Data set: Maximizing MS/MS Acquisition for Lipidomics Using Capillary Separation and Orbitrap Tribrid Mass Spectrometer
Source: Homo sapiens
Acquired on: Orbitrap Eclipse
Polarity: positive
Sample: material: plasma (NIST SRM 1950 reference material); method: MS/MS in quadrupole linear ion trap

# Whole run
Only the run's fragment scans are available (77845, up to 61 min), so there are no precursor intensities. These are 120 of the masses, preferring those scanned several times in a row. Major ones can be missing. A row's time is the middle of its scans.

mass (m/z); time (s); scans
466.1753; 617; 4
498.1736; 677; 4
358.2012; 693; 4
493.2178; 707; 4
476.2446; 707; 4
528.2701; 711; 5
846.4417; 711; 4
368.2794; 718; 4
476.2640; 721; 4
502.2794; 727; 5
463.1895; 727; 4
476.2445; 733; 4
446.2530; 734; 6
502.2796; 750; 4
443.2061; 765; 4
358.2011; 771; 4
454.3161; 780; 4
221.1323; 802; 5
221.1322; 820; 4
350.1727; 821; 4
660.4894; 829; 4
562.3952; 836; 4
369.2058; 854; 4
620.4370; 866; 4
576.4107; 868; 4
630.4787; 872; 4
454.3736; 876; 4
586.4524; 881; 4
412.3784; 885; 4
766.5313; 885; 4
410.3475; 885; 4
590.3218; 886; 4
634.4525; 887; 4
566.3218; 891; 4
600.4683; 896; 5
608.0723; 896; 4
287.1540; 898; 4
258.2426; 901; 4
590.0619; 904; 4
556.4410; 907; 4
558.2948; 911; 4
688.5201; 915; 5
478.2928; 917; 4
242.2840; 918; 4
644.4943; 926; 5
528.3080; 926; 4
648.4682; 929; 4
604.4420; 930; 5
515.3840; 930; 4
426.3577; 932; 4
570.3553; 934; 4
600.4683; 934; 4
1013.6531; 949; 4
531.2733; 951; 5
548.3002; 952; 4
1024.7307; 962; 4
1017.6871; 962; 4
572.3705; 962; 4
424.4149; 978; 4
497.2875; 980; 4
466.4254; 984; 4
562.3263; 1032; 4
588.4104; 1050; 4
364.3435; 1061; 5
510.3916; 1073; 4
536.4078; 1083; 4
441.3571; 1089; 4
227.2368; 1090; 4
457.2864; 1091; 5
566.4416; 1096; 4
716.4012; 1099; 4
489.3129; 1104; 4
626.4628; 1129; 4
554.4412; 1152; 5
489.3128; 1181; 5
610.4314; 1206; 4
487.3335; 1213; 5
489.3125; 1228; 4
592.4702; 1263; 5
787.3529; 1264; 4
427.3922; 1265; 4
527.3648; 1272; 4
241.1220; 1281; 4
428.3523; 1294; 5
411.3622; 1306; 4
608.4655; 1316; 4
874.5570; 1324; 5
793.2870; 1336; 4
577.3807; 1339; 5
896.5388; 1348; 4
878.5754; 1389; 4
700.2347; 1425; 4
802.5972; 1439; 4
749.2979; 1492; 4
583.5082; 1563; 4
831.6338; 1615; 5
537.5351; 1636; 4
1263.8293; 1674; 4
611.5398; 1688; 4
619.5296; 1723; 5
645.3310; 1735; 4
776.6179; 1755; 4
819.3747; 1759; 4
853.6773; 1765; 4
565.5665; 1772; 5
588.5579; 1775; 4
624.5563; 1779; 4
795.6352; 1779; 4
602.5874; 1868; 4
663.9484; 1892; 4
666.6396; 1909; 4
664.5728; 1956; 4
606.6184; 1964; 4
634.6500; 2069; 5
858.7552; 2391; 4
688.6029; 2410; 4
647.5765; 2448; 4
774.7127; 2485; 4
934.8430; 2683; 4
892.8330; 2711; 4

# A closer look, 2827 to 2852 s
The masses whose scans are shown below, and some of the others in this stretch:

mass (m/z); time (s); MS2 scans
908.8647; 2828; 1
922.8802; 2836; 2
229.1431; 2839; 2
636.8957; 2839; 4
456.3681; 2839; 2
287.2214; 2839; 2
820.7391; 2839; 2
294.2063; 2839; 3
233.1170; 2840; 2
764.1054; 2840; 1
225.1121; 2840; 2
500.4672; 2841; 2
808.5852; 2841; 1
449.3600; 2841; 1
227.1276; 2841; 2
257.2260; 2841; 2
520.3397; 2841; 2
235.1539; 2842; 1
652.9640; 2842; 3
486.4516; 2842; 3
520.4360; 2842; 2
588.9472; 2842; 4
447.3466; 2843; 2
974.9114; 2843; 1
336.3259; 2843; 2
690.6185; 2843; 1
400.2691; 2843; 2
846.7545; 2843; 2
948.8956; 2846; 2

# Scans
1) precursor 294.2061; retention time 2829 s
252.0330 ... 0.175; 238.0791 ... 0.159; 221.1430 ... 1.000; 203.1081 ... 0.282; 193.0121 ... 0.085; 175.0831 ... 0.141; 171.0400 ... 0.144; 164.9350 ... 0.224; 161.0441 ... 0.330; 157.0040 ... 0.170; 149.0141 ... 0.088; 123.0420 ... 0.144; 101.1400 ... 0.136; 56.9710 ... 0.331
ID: Composition C17H28NO3+; not identified further. This scan alone may not settle the call. Some main peaks are unassigned, so the spectrum may be mixed.

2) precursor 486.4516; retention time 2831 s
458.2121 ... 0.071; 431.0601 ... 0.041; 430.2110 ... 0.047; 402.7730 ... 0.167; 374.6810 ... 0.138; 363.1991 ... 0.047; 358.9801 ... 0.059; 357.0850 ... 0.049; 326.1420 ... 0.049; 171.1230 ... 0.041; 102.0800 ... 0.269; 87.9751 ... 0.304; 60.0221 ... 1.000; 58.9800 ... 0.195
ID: Tentative composition C29H60NO4+.

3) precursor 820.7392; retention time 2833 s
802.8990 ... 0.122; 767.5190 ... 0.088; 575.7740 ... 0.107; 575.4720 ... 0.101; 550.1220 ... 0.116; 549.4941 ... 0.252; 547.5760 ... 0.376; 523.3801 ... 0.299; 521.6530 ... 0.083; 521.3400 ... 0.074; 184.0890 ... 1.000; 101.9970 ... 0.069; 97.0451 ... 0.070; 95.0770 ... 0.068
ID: Tentative composition C51H98NO6+.

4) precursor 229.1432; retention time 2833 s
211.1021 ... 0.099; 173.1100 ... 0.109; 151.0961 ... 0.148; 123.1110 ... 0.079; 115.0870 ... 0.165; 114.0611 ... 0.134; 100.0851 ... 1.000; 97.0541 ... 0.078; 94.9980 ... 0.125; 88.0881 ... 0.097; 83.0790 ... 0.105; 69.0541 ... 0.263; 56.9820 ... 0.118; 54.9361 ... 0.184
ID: Precursor loses C6H6 to 151.0961. No confident formula. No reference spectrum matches.

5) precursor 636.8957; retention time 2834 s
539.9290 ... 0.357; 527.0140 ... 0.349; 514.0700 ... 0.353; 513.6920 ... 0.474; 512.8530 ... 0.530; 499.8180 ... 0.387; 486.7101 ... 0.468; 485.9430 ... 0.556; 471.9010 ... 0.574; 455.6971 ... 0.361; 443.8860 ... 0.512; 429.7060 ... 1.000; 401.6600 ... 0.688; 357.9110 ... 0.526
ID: Likely inorganic or metal-containing ion.

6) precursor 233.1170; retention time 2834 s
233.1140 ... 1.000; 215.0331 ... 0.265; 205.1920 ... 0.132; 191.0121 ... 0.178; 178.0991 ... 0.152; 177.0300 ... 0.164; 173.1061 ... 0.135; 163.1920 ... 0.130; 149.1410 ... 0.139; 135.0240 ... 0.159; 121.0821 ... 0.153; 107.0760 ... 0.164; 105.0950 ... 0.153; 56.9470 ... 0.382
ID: No confident formula. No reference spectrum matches.

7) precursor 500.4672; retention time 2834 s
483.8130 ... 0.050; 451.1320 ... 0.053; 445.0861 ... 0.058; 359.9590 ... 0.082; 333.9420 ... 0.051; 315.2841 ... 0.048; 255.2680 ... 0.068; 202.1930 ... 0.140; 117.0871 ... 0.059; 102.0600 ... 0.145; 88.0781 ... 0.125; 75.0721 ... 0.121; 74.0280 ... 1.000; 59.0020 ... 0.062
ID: Tentative composition C30H62NO4+. Some main peaks are unassigned, so the spectrum may be mixed.

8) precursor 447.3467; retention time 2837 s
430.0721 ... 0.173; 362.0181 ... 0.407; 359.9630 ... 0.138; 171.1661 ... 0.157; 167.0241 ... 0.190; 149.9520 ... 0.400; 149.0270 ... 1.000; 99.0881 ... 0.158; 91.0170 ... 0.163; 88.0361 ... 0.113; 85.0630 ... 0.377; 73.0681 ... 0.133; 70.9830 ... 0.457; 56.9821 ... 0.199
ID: Tentative composition C28H47O4+. Some main peaks are unassigned, so the spectrum may be mixed.

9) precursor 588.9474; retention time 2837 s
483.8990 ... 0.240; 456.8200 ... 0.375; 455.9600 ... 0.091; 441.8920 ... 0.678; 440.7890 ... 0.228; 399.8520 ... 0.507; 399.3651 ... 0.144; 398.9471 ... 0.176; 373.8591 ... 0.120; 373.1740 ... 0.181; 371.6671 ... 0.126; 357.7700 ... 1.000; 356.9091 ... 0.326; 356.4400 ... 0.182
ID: Likely inorganic or metal-containing ion.

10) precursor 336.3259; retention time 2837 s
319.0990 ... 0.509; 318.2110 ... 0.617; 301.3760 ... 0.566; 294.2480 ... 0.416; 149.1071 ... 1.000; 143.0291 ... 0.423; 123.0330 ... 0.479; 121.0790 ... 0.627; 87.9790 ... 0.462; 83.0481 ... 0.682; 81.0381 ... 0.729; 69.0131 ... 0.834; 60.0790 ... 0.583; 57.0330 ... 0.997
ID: No confident formula. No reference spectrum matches.

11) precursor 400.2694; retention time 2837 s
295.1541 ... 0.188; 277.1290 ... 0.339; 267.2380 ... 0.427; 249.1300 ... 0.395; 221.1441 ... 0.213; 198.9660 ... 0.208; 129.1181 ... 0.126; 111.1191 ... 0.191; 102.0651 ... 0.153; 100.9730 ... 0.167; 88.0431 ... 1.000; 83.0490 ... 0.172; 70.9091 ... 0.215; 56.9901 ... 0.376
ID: Tentative composition C21H38NO6+. Some main peaks are unassigned, so the spectrum may be mixed.

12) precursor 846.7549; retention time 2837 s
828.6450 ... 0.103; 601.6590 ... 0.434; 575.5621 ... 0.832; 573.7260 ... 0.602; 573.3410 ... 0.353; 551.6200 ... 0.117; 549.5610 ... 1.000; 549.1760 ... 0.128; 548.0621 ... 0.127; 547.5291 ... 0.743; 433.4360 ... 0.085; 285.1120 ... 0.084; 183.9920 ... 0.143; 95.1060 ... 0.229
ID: Tentative composition C53H100NO6+.
Annotated peaks:
549.5610 C37H73O2+

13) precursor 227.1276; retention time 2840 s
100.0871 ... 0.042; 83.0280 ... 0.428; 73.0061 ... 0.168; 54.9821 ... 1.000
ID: Composition C12H19O4+; not identified further. This scan alone may not settle the call. Some main peaks are unassigned, so the spectrum may be mixed.

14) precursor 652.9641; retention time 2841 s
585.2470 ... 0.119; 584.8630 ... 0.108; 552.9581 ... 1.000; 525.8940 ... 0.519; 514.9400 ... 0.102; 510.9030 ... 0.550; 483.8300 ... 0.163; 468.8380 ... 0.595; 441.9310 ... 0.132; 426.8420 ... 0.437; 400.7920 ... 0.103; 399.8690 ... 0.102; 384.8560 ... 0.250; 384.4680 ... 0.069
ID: Likely inorganic or metal-containing ion.

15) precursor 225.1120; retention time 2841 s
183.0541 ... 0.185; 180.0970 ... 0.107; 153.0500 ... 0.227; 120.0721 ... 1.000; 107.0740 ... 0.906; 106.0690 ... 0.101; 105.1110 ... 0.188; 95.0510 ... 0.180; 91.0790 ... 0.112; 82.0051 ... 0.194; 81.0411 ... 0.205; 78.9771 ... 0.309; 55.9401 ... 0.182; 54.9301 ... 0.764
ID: Composition C12H17O4+; not identified further. This scan alone may not settle the call. Some main peaks are unassigned, so the spectrum may be mixed.

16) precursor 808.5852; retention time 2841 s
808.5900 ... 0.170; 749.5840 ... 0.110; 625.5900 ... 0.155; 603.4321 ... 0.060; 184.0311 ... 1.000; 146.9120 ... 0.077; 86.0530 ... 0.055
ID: Tentatively the lipid PC 38:5 (C46H82NO8P, [M+H]+).
Annotated peaks:
625.5900 C43H77O2+ (C3H6NO6P lost)
749.5840 C45H82O6P+ (CHNO2 lost)
808.5900 C46H83NO8P+ precursor

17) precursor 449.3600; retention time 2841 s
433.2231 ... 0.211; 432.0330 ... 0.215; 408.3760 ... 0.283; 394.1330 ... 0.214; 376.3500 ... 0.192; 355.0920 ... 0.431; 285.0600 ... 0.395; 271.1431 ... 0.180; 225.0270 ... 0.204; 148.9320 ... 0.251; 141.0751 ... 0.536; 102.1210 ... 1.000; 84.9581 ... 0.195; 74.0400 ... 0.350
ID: Composition C26H50NaO4+; not identified further. This ion alone may not settle the call. Some main peaks are unassigned, so the spectrum may be mixed.

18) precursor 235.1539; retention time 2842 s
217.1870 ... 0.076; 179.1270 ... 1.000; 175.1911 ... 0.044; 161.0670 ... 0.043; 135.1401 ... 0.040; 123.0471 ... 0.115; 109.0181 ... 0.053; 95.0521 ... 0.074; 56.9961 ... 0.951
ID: Tentative composition C11H23O5+.
Annotated peaks:
56.9961 C2HO2+
179.1270 C8H19O4+ (C3H4O lost)

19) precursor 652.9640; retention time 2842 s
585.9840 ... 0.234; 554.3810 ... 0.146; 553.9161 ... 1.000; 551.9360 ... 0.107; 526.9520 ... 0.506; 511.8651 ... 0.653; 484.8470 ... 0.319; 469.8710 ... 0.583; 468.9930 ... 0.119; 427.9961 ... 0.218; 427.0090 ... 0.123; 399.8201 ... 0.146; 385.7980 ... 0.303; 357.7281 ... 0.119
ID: Likely inorganic or metal-containing ion.

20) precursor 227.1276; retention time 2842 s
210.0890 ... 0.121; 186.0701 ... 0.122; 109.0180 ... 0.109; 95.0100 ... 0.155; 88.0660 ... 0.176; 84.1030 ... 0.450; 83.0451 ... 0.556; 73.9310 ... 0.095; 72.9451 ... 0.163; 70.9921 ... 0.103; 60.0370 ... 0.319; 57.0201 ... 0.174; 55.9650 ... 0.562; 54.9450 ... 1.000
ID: Composition C12H19O4+; not identified further. This scan alone may not settle the call. Some main peaks are unassigned, so the spectrum may be mixed.

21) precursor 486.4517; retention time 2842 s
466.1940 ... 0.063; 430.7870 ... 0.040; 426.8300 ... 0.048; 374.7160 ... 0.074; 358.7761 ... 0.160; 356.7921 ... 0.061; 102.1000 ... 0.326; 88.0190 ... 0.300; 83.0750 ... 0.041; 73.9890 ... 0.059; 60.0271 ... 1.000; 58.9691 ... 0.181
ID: Tentative composition C29H60NO4+. Some main peaks are unassigned, so the spectrum may be mixed.

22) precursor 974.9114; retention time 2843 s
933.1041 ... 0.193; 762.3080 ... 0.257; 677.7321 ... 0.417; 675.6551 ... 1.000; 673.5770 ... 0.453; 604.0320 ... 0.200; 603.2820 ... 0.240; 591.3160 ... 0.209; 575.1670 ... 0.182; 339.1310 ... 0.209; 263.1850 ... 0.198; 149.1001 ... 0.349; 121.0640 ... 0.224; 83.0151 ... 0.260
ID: Tentative composition C62H120NO6+. Some main peaks are unassigned, so the spectrum may be mixed.

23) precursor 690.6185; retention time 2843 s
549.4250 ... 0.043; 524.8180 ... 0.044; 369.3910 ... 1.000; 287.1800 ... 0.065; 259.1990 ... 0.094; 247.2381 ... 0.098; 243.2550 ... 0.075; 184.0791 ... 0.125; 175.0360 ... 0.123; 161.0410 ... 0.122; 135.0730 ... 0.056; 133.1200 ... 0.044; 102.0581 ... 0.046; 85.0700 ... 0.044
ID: Tentative composition C47H80NO2+. Some main peaks are unassigned, so the spectrum may be mixed.

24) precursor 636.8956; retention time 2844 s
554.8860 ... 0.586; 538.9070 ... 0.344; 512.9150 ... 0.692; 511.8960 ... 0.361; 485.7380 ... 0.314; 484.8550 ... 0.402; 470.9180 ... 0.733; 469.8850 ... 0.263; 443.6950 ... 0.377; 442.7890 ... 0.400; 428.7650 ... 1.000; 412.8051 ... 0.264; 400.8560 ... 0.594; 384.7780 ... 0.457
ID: Likely inorganic or metal-containing ion.

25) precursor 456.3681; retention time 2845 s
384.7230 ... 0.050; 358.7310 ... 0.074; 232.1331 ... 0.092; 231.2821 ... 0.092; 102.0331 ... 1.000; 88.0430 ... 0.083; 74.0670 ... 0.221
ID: Ranked ion formulas (unconfirmed): C26H50NO5+ 0.21. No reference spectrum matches.

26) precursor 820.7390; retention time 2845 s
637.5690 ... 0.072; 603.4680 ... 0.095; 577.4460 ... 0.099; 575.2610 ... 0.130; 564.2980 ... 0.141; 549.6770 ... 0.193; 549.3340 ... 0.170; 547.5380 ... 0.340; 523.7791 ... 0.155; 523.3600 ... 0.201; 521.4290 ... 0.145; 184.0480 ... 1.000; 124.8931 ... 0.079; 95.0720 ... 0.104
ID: Tentative composition C51H98NO6+. Some main peaks are unassigned, so the spectrum may be mixed.

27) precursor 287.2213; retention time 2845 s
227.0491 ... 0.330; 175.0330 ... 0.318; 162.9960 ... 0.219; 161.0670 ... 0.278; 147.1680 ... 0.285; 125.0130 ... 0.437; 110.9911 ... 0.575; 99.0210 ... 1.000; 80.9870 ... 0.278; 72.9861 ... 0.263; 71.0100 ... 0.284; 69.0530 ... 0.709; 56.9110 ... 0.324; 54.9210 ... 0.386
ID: Tentative composition C16H31O4+. This scan alone may not settle the call. Some main peaks are unassigned, so the spectrum may be mixed.

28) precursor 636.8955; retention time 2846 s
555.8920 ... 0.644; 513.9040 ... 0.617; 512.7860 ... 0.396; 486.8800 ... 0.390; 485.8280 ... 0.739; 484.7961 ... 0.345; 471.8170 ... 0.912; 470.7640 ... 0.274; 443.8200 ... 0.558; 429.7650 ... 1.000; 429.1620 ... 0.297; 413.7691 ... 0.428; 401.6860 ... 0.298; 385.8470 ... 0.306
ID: Likely inorganic or metal-containing ion.

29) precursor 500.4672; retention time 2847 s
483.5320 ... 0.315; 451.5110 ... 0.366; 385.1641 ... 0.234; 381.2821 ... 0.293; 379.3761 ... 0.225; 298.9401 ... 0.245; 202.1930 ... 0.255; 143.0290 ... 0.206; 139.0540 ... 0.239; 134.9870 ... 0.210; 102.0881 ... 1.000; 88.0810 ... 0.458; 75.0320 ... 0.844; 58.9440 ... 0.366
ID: Tentative composition C30H62NO4+. Some main peaks are unassigned, so the spectrum may be mixed.

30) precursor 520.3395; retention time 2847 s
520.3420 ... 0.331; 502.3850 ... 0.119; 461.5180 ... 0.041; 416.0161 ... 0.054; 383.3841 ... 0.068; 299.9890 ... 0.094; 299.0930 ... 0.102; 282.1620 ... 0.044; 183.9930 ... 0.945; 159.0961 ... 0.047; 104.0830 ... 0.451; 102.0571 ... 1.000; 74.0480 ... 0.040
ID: Tentative composition C26H51NO7P+. This scan alone may not settle the call.

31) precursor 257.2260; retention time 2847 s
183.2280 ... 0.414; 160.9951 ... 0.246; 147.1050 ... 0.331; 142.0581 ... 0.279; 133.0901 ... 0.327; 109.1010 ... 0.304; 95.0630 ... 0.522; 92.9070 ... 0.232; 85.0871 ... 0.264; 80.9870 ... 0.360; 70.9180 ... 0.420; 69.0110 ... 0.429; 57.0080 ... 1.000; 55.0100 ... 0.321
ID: No confident formula. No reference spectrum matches.

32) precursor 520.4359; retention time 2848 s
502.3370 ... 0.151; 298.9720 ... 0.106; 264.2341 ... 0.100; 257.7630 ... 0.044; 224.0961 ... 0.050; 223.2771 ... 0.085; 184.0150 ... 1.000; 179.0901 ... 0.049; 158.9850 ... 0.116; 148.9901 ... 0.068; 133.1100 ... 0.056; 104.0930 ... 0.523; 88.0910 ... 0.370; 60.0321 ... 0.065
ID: Tentative composition C32H58NO4+.

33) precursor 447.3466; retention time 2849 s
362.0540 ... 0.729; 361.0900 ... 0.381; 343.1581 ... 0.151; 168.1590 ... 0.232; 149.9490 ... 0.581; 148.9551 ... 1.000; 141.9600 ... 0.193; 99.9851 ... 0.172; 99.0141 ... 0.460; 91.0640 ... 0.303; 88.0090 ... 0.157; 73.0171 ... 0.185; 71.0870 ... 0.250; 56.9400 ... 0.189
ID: Tentative composition C28H47O4+. Some main peaks are unassigned, so the spectrum may be mixed.

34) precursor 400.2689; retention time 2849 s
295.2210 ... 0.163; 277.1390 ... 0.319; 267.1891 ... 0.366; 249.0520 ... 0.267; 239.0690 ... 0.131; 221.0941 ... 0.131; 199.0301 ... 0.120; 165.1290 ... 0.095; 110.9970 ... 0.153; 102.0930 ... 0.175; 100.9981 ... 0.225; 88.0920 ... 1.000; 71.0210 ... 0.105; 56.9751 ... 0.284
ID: Tentative composition C21H38NO6+. This scan alone may not settle the call. Some main peaks are unassigned, so the spectrum may be mixed.

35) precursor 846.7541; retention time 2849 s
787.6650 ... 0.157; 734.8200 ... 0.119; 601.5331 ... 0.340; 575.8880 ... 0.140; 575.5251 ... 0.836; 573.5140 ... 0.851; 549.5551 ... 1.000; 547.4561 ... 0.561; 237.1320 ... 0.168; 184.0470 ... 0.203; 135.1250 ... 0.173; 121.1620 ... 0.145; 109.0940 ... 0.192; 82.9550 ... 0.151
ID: Tentative composition C53H100NO6+.

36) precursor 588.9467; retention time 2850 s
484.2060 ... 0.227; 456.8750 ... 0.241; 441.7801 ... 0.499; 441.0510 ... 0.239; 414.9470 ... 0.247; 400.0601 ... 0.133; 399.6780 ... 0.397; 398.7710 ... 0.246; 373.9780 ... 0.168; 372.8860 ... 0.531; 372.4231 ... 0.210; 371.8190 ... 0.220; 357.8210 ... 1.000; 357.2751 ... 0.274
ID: Likely inorganic or metal-containing ion.

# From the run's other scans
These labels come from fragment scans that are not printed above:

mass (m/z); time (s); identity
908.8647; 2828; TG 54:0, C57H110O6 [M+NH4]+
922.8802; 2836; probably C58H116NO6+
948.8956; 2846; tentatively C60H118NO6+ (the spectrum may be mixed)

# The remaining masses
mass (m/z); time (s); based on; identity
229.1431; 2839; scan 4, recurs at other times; not assigned (perhaps background, or a peak's tail)
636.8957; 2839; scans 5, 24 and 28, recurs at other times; probably an inorganic or metal-containing ion (perhaps background, or a peak's tail)
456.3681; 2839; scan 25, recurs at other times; not assigned (perhaps background, or a peak's tail)
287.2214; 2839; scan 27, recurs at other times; tentatively C16H31O4+ (the spectrum may be mixed) (perhaps background, or a peak's tail)
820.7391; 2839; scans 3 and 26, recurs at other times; tentatively C51H98NO6+ (perhaps background, or a peak's tail)
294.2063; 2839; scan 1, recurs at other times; probably C17H28NO3+ (the spectrum may be mixed) (perhaps background, or a peak's tail)
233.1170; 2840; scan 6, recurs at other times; not assigned (perhaps background, or a peak's tail)
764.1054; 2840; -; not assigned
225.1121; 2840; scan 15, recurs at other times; probably C12H17O4+ (the spectrum may be mixed) (perhaps background, or a peak's tail)
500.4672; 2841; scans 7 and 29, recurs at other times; tentatively C30H62NO4+ (the spectrum may be mixed) (perhaps background, or a peak's tail)
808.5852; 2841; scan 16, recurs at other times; tentatively PC 38:5, C46H82NO8P [M+H]+ (perhaps background, or a peak's tail)
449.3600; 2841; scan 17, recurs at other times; probably C26H50NaO4+ (the spectrum may be mixed) (perhaps background, or a peak's tail)
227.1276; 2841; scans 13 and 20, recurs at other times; probably C12H19O4+ (the spectrum may be mixed) (perhaps background, or a peak's tail)
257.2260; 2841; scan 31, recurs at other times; not assigned (perhaps background, or a peak's tail)
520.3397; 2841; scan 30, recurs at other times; tentatively C26H51NO7P+ (perhaps background, or a peak's tail)
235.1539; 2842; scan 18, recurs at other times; tentatively C11H23O5+ (perhaps background, or a peak's tail)
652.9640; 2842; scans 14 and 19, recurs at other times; probably an inorganic or metal-containing ion (perhaps background, or a peak's tail)
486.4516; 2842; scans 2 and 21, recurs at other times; tentatively C29H60NO4+ (perhaps background, or a peak's tail)
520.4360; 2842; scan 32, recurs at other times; tentatively C32H58NO4+ (perhaps background, or a peak's tail)
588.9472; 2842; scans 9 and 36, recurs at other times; probably an inorganic or metal-containing ion (perhaps background, or a peak's tail)
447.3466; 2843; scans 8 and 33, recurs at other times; tentatively C28H47O4+ (the spectrum may be mixed) (perhaps background, or a peak's tail)
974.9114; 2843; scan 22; tentatively C62H120NO6+ (the spectrum may be mixed)
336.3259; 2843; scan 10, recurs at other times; not assigned (perhaps background, or a peak's tail)
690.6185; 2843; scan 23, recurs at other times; tentatively C47H80NO2+ (the spectrum may be mixed) (perhaps background, or a peak's tail)
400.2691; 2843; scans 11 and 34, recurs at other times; tentatively C21H38NO6+ (the spectrum may be mixed) (perhaps background, or a peak's tail)
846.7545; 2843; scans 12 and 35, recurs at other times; tentatively C53H100NO6+ (perhaps background, or a peak's tail)